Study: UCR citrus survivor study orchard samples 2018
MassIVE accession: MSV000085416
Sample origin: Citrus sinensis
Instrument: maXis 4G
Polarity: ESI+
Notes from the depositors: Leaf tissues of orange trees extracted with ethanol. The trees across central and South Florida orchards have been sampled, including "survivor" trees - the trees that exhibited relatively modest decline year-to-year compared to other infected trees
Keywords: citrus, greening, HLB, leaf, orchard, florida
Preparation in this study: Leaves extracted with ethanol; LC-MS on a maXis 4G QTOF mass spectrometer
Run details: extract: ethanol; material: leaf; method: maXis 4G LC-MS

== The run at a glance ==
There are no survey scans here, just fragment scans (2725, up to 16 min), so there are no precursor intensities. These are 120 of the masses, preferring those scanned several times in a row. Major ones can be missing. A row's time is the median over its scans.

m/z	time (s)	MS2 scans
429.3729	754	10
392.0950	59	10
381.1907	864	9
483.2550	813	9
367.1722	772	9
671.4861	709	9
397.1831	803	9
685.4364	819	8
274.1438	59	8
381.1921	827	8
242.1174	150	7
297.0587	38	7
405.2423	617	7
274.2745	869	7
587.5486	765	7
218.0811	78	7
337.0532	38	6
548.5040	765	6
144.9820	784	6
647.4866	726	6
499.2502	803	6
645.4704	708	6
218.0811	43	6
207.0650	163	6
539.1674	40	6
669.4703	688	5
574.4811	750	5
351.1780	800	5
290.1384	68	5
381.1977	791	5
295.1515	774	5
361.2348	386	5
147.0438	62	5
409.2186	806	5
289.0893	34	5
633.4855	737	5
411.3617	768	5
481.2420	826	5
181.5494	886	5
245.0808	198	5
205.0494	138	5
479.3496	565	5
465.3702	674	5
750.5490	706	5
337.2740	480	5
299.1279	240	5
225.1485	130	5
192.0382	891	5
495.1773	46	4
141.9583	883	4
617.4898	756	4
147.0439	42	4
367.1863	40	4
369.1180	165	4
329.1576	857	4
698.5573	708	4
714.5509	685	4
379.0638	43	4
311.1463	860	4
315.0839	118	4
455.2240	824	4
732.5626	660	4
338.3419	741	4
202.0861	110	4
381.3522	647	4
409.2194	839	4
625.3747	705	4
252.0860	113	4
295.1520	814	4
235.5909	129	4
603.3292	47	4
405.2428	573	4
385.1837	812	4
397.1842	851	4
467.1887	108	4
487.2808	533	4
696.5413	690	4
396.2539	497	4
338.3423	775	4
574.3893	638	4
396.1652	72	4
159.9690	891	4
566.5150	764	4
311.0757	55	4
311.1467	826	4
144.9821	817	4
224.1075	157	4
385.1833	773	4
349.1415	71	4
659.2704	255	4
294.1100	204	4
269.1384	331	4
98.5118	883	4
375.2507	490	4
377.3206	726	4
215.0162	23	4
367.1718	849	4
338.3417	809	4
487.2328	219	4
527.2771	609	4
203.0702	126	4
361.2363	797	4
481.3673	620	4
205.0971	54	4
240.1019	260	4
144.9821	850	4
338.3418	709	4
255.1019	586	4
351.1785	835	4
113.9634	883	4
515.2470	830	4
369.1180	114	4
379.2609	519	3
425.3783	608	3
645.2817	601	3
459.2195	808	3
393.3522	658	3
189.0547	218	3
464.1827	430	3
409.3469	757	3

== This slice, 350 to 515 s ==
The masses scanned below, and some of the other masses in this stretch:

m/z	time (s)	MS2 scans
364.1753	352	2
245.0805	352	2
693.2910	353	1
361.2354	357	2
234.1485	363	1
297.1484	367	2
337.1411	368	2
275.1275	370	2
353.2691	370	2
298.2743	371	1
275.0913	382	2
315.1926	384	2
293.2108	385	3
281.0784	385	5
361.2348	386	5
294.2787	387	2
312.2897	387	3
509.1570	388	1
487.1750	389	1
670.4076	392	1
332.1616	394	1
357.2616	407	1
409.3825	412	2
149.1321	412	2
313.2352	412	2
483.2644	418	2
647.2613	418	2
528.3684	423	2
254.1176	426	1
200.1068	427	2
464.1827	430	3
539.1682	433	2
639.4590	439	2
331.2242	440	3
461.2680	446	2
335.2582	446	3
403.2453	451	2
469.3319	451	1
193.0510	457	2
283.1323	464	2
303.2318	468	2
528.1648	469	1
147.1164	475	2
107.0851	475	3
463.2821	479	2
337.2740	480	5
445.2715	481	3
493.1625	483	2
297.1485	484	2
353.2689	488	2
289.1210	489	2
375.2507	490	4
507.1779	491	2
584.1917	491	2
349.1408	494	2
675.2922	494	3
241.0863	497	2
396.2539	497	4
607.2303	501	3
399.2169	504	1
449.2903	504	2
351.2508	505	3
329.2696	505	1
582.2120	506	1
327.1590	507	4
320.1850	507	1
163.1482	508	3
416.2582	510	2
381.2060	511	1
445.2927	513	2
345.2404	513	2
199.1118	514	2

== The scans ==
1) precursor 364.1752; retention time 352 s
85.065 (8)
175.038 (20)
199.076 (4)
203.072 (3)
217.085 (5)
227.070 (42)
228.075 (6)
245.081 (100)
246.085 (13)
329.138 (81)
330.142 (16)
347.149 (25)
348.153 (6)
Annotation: Tentatively CC(C)CC(=O)OC1C(O)c2c(ccc3ccc(=O)oc23)OC1(C)C or a related isomer (C19H22O6, [M+NH4]+). (p = 0.51).
Ranked candidates for C19H22O6 [M+NH4]+:
- CC(C)CC(=O)OC1C(O)c2c(ccc3ccc(=O)oc23)OC1(C)C, p=0.34
- CC(C)CC(=O)OC1c2c(ccc3ccc(=O)oc23)OC(C)(C)C1O, p=0.08
- CCC(C)C(=O)OC1C(O)c2c(ccc3ccc(=O)oc23)OC1(C)C, p=0.06
- CCC(C)C(=O)OC1c2c(ccc3ccc(=O)oc23)OC(C)(C)C1O, p=0.03
- none of these, p=0.49
Peak assignments:
- m/z 347.149 C19H23O6+ (loss of NH3)
- m/z 329.138 C19H21O5+ (loss of H2O + NH3)
- m/z 245.081 C14H13O4+
- m/z 217.085 C13H13O3+
- m/z 175.038 C10H7O3+
- m/z 85.065 C5H9O+

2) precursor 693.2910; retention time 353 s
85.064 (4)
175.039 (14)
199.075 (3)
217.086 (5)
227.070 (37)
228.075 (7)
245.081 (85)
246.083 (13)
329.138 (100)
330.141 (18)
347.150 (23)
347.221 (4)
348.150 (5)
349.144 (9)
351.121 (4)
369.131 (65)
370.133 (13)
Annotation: Comes out with scan 1, and the two masses fit one molecule, C19H22O6, as [M+NH4]+ there and [2M+H]+ here. So this ion is probably C38H45O12+.
Peak assignments:
- m/z 369.131 C21H21O6+
- m/z 351.121 C21H19O5+
- m/z 349.144 C22H21O4+
- m/z 347.221 C21H31O4+
- m/z 347.150 C19H23O6+
- m/z 329.138 C19H21O5+
- m/z 245.081 C14H13O4+
- m/z 227.070 C14H11O3+
- m/z 217.086 C13H13O3+
- m/z 175.039 C10H7O3+

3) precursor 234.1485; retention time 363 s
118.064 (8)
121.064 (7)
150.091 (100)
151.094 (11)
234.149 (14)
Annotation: Composition C14H20NO2+; not identified further. (p = 0.95).
Peak assignments:
- m/z 234.149 C14H20NO2+ precursor
- m/z 150.091 C9H12NO+ (loss of C5H8O)
- m/z 121.064 C8H9O+

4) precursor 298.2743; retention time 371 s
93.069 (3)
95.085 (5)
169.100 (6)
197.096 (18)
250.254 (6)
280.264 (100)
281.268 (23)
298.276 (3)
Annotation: Composition C18H36NO2+; not identified further. (p = 1.00).
Peak assignments:
- m/z 298.276 C18H36NO2+ precursor
- m/z 280.264 C18H34NO+ (loss of H2O)
- m/z 250.254 C17H32N+ (loss of CH4O2)
- m/z 95.085 C7H11+

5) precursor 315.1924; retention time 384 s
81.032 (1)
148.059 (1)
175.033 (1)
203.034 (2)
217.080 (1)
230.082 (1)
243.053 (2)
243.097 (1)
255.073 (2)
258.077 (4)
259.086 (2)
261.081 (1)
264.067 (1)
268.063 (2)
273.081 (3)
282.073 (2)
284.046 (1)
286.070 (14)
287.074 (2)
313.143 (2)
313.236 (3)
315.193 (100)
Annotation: Composition C18H28NaO3+; not identified further. Another ion of the same compound would help confirm this.

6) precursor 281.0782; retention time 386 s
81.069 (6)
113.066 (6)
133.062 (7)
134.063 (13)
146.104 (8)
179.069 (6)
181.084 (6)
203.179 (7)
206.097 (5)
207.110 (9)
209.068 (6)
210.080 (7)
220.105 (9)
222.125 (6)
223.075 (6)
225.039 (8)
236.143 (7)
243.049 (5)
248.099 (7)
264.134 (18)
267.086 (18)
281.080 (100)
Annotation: Best ion formula, uncertain: C15H14NaO4+. A better scan would help confirm this.

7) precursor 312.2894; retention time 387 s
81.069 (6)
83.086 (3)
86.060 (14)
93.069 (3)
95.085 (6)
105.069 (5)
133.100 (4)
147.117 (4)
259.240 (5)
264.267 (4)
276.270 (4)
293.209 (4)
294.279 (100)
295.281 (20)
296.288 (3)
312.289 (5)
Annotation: A weak lead: SPB 19:2;O2, C19H37NO2, [M+H]+. (p = 0.50).
Peak assignments:
- m/z 312.289 C19H38NO2+ precursor
- m/z 294.279 C19H36NO+ (loss of H2O)
- m/z 276.270 C19H34N+ (loss of 2 H2O)
- m/z 264.267 C18H34N+ (loss of CH4O2)
- m/z 147.117 C11H15+
- m/z 95.085 C7H11+
- m/z 86.060 C4H8NO+
- m/z 81.069 C6H9+

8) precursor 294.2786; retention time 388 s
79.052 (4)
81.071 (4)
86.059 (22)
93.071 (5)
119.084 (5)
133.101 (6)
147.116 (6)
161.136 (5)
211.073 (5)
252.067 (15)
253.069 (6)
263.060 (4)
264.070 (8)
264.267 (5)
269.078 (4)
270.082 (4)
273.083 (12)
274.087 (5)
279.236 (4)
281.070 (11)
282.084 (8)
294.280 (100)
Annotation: Appears at about the same time as scan 7, and together they fit one molecule, C19H37NO2, as [M+H]+ there and [M+H-H2O]+ here. The ion is then C19H36NO+.

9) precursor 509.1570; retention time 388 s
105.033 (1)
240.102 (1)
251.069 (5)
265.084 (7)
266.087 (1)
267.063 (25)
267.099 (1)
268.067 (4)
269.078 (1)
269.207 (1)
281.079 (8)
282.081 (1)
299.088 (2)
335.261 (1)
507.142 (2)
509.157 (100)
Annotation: Best ion formula, uncertain: C29H26NaO7+. (p = 0.74).
Peak assignments:
- m/z 509.157 C29H26NaO7+ precursor
- m/z 299.088 C15H16NaO5+
- m/z 281.079 C15H14NaO4+
- m/z 269.078 C14H14NaO4+
- m/z 267.099 C15H16NaO3+
- m/z 267.063 C14H12NaO4+
- m/z 265.084 C15H14NaO3+

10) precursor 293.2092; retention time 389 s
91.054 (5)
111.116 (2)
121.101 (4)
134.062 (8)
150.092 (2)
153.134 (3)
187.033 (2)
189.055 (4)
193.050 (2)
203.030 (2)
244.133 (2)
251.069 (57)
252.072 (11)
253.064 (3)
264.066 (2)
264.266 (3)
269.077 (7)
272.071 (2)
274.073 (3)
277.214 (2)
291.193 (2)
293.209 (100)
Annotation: Best ion formula, uncertain: C18H29O3+. A better scan would help confirm this.

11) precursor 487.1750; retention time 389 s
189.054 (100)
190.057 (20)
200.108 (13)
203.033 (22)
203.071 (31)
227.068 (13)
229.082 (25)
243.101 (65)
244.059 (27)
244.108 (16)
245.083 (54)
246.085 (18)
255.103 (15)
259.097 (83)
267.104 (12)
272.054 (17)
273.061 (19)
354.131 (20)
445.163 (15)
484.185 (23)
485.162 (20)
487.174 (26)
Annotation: Best ion formula, uncertain: C29H27O7+. Another ion of the same compound would help confirm this.

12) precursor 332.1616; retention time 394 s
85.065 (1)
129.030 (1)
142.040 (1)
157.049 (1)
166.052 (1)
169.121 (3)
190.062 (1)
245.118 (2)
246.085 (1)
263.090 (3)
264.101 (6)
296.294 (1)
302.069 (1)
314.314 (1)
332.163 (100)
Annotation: C20H23NNaO2+; most likely C20H23NO2 as [M+Na]+. No structure assigned. Another ion of the same compound would help confirm this. (p = 0.84).
Peak assignments:
- m/z 332.163 C20H23NNaO2+ precursor
- m/z 263.090 C15H14NNaO2+•
- m/z 245.118 C16H16NNa+•
- m/z 190.062 C12H9NNa+
- m/z 169.121 C10H17O2+
- m/z 157.049 C8H8NNaO+•
- m/z 129.030 C7H6NaO+
- m/z 85.065 C5H9O+

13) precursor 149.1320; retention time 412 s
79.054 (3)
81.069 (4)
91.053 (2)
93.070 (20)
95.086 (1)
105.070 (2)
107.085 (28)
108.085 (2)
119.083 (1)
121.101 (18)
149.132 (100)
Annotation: Composition C11H17+; not identified further. (p = 1.00).
Peak assignments:
- m/z 149.132 C11H17+ precursor
- m/z 121.101 C9H13+ (loss of C2H4)
- m/z 107.085 C8H11+ (loss of C3H6)
- m/z 105.070 C8H9+ (loss of C3H8)
- m/z 95.086 C7H11+ (loss of C4H6)
- m/z 93.070 C7H9+ (loss of C4H8)
- m/z 91.053 C7H7+ (loss of C4H10)
- m/z 81.069 C6H9+ (loss of C5H8)
- m/z 79.054 C6H7+ (loss of C5H10)

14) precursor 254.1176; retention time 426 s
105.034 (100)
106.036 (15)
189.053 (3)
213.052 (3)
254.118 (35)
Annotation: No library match. Ranked ion formulas (unconfirmed): C16H16NO2+ 0.42.

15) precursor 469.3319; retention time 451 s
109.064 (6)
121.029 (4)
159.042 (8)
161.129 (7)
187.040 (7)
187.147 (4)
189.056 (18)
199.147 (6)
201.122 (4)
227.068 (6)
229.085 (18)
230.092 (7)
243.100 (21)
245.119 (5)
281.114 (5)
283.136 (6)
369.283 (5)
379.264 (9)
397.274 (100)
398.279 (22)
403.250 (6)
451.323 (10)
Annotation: Best ion formula, uncertain: C30H45O4+. (p = 0.83).
Peak assignments:
- m/z 451.323 C30H43O3+ (loss of H2O)
- m/z 397.274 C26H37O3+ (loss of C4H8O)
- m/z 379.264 C26H35O2+ (loss of C4H10O2)
- m/z 229.085 C14H13O3+
- m/z 199.147 C15H19+
- m/z 187.147 C14H19+
- m/z 121.029 C7H5O2+
- m/z 109.064 C7H9O+

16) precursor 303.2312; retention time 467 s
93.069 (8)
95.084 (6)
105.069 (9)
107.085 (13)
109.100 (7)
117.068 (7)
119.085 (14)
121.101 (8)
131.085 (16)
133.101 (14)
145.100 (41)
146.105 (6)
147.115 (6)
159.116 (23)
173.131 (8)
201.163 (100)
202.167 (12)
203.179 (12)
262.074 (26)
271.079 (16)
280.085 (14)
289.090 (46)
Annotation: Composition C20H31O2+; not identified further. (p = 1.00). Class: Prenol lipids.
Peak assignments:
- m/z 203.179 C15H23+
- m/z 201.163 C15H21+
- m/z 159.116 C12H15+
- m/z 145.100 C11H13+
- m/z 133.101 C10H13+
- m/z 131.085 C10H11+
- m/z 121.101 C9H13+
- m/z 119.085 C9H11+
- m/z 109.100 C8H13+
- m/z 107.085 C8H11+
- m/z 105.069 C8H9+
- m/z 93.069 C7H9+

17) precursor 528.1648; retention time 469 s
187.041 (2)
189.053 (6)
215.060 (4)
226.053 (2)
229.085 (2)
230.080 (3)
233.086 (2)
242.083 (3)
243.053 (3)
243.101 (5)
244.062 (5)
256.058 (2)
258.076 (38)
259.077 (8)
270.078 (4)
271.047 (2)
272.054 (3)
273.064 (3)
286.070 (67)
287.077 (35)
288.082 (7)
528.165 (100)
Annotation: Best ion formula, uncertain: C30H26NO8+. (p = 0.82).
Peak assignments:
- m/z 528.165 C30H26NO8+ precursor
- m/z 287.077 C12H15O8+
- m/z 286.070 C15H12NO5+
- m/z 272.054 C14H10NO5+
- m/z 258.076 C14H12NO4+
- m/z 243.101 C15H15O3+
- m/z 230.080 C13H12NO3+

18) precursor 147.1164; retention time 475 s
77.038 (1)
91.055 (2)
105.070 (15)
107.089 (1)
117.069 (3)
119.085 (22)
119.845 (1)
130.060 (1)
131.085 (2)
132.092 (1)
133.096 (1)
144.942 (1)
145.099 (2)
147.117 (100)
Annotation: Composition C11H15+; not identified further. (p = 1.00).
Peak assignments:
- m/z 147.117 C11H15+ precursor
- m/z 131.085 C10H11+ (loss of CH4)
- m/z 119.085 C9H11+ (loss of C2H4)
- m/z 117.069 C9H9+ (loss of C2H6)
- m/z 105.070 C8H9+ (loss of C3H6)
- m/z 91.055 C7H7+ (loss of C4H8)

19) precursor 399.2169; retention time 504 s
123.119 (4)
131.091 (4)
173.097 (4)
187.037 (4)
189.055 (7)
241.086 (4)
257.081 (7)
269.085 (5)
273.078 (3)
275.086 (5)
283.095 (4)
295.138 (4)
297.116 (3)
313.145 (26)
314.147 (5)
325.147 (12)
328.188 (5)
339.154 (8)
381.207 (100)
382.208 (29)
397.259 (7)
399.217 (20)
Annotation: Best ion formula, uncertain: C24H31O5+. A better scan would help confirm this. (p = 0.81).
Peak assignments:
- m/z 399.217 C24H31O5+ precursor
- m/z 381.207 C24H29O4+ (loss of H2O)
- m/z 313.145 C19H21O4+ (loss of C5H10O)
- m/z 283.095 C17H15O4+
- m/z 257.081 C15H13O4+
- m/z 241.086 C15H13O3+
- m/z 189.055 C11H9O3+

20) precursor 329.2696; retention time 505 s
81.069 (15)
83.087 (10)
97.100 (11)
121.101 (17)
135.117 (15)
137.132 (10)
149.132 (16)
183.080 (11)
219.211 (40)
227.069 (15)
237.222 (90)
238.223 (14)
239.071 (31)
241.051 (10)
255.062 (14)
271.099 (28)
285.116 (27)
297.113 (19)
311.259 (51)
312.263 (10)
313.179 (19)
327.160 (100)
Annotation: Best ion formula, uncertain: C19H37O4+.

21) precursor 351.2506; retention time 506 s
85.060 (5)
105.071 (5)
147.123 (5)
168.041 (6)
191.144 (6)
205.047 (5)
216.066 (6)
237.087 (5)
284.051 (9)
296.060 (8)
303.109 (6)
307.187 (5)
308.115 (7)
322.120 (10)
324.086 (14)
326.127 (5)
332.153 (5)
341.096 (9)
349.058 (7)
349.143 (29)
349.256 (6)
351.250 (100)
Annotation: Best ion formula, uncertain: C19H36NaO4+. Another ion of the same compound would help confirm this.

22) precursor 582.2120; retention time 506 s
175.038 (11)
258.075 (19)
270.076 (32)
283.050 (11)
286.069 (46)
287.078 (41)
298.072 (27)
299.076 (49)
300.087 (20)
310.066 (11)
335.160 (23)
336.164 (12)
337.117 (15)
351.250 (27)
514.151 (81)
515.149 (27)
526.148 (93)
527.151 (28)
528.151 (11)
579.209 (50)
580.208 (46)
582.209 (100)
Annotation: Best ion formula, uncertain: C34H32NO8+. (p = 0.65).
Peak assignments:
- m/z 526.148 C30H24NO8+ (loss of C4H8)
- m/z 515.149 C33H23O6+
- m/z 514.151 C29H24NO8+ (loss of C5H8)
- m/z 310.066 C14H14O8+•
- m/z 300.087 C16H14NO5+
- m/z 299.076 C13H15O8+
- m/z 298.072 C16H12NO5+
- m/z 287.078 C15H13NO5+•
- m/z 286.069 C15H12NO5+
- m/z 270.076 C15H12NO4+
- m/z 258.075 C14H12NO4+
- m/z 175.038 C10H7O3+

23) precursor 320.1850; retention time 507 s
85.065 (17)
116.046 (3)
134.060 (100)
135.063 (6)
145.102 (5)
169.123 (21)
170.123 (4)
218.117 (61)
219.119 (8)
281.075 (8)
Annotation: Best ion formula, uncertain: C18H26NO4+. (p = 0.68).
Peak assignments:
- m/z 218.117 C13H16NO2+
- m/z 145.102 C11H13+
- m/z 134.060 C8H8NO+
- m/z 85.065 C5H9O+

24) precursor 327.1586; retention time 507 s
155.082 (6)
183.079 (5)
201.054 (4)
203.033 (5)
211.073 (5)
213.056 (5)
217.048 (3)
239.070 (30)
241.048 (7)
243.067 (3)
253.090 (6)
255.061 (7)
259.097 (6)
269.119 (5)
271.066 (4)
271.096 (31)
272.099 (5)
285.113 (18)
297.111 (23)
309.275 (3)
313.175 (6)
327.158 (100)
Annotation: C20H23O4+; most likely C20H22O4 as [M+H]+. No structure assigned. A better scan would help confirm this. (p = 0.76).
Ranked candidates for C20H22O4 [M+H]+:
- Dentatin, C=CC(C)(C)c1c2c(c(OC)c3ccc(=O)oc13)C=CC(C)(C)O2, p=0.22
- Pulverochromenol, CC(C)=CCc1c2c(cc3c(=O)cc(CO)oc13)C=CC(C)(C)O2, p=0.10
- none of these, p=0.68
Peak assignments:
- m/z 327.158 C20H23O4+ precursor
- m/z 297.111 C18H17O4+ (loss of C2H6)
- m/z 285.113 C17H17O4+ (loss of C3H6)
- m/z 271.096 C16H15O4+ (loss of C4H8)
- m/z 259.097 C15H15O4+ (loss of C5H8)
- m/z 241.048 C14H9O4+ (loss of C6H14)
- m/z 239.070 C15H11O3+ (loss of C5H12O)
- m/z 201.054 C12H9O3+

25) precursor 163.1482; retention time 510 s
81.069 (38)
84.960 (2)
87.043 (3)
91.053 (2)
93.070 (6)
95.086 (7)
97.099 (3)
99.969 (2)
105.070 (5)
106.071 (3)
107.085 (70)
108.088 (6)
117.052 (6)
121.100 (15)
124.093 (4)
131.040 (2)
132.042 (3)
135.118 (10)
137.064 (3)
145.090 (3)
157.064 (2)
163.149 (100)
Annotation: Composition C12H19+; not identified further. A better scan would help confirm this. (p = 0.98).
Peak assignments:
- m/z 163.149 C12H19+ precursor
- m/z 121.100 C9H13+ (loss of C3H6)
- m/z 107.085 C8H11+ (loss of C4H8)
- m/z 105.070 C8H9+ (loss of C4H10)
- m/z 93.070 C7H9+ (loss of C5H10)
- m/z 81.069 C6H9+ (loss of C6H10)

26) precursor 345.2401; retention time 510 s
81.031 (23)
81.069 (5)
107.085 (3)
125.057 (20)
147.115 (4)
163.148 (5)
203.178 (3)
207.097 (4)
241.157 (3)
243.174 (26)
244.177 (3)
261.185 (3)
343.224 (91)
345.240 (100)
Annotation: C20H34NaO3+; most likely C20H34O3 as [M+Na]+. No structure assigned.

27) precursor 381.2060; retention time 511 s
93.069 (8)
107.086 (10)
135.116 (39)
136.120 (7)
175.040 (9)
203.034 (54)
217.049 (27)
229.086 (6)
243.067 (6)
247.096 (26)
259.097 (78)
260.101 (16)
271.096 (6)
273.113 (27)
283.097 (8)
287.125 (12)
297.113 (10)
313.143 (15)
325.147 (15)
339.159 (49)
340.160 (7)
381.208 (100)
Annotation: C24H29O4+; most likely C24H28O4 as [M+H]+. No structure assigned. (p = 0.76).
Ranked candidates for C24H28O4 [M+H]+:
- Kinocoumarin, C=CC(C)(C)C1=Cc2c(c(C(C)(C)C=C)c3oc(=O)ccc3c2O)OC1(C)C, p=0.09
- Clausarin, C=CC(C)(C)c1cc2c(O)c3c(c(C(C)(C)C=C)c2oc1=O)OC(C)(C)C=C3, p=0.06
- none of these, p=0.85
Peak assignments:
- m/z 381.208 C24H29O4+ precursor
- m/z 339.159 C21H23O4+ (loss of C3H6)
- m/z 313.143 C19H21O4+ (loss of C5H8)
- m/z 297.113 C18H17O4+ (loss of C6H12)
- m/z 283.097 C17H15O4+ (loss of C7H14)
- m/z 273.113 C16H17O4+
- m/z 271.096 C16H15O4+
- m/z 259.097 C15H15O4+
- m/z 247.096 C14H15O4+
- m/z 229.086 C14H13O3+
- m/z 217.049 C12H9O4+
- m/z 203.034 C11H7O4+
- m/z 135.116 C10H15+
- m/z 107.086 C8H11+
- m/z 93.069 C7H9+

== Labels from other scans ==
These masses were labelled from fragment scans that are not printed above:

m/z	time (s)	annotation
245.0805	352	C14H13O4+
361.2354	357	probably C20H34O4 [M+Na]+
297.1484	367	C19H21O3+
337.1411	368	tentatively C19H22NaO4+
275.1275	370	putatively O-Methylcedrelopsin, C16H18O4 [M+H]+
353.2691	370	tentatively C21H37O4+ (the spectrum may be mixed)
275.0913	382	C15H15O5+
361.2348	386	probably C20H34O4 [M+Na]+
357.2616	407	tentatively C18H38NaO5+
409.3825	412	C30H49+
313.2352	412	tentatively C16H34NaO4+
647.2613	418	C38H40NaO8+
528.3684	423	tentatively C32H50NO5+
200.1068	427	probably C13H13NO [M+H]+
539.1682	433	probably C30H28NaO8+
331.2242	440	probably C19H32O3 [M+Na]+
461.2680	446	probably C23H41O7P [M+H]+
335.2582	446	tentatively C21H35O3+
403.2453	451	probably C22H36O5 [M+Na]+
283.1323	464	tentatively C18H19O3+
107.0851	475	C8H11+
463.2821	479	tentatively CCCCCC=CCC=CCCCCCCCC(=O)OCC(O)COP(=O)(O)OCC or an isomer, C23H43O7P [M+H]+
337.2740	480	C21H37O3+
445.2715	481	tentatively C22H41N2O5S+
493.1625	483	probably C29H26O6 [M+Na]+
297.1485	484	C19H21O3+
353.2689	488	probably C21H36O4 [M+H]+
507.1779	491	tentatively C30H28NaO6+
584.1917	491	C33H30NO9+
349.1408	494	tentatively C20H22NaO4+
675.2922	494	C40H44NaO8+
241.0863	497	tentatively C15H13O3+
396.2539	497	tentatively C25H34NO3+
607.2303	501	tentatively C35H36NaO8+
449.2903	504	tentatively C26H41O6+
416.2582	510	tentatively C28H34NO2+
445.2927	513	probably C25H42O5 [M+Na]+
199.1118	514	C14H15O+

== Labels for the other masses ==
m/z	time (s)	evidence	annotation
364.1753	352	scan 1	tentatively CC(C)CC(=O)OC1C(O)c2c(ccc3ccc(=O)oc23)OC1(C)C or an isomer, C19H22O6 [M+NH4]+
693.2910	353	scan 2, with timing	probably [2M+H]+ of the molecule that gives 364.1753 (C19H22O6)
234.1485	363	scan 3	C14H20NO2+
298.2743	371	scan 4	C18H36NO2+
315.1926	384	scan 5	probably C18H28NaO3+
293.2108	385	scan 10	tentatively C18H29O3+
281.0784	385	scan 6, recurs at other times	tentatively C15H14NaO4+ (perhaps background, or a peak's tail)
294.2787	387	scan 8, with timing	probably [M+H-H2O]+ of the molecule that gives 312.2897 (tentatively SPB 19:2;O2)
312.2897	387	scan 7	tentatively SPB 19:2;O2, C19H37NO2 [M+H]+
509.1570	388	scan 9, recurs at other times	tentatively C29H26NaO7+ (perhaps background, or a peak's tail)
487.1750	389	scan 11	tentatively C29H27O7+
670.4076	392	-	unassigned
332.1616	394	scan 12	probably C20H23NO2 [M+Na]+
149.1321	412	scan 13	C11H17+
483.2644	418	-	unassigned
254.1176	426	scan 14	unassigned
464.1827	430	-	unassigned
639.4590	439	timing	probably [2M+Na]+ of the molecule that gives 331.2242 (C19H32O3)
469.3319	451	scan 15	tentatively C30H45O4+
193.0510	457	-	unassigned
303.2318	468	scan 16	C20H31O2+
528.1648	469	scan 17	tentatively C30H26NO8+
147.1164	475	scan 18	C11H15+
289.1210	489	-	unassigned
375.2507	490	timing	probably [M+Na]+ of the molecule that gives 353.2689 (C21H36O4)
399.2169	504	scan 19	tentatively C24H31O5+
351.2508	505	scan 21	tentatively C19H36NaO4+
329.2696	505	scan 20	tentatively C19H37O4+
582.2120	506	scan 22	tentatively C34H32NO8+
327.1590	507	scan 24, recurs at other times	probably C20H22O4 [M+H]+ (perhaps background, or a peak's tail)
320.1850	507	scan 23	tentatively C18H26NO4+
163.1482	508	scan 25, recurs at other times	probably C12H19+ (perhaps background, or a peak's tail)
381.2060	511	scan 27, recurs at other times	probably C24H28O4 [M+H]+ (perhaps background, or a peak's tail)
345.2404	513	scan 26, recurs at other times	probably C20H34O3 [M+Na]+ (perhaps background, or a peak's tail)

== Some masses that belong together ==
- At 352 s, 2 masses probably come from one molecule, tentatively CC(C)CC(=O)OC1C(O)c2c(ccc3ccc(=O)oc23)OC1(C)C or an isomer (C19H22O6): 364.1753 [M+NH4]+ and 693.2910 [2M+H]+.
- At 387 s, 2 masses probably come from one molecule, tentatively SPB 19:2;O2 (C19H37NO2): 312.2897 [M+H]+ and 294.2787 [M+H-H2O]+.
- At 440 s, 2 masses probably come from one molecule, C19H32O3: 331.2242 [M+Na]+ and 639.4590 [2M+Na]+.
- At 488 s, 2 masses probably come from one molecule, C21H36O4: 353.2689 [M+H]+ and 375.2507 [M+Na]+.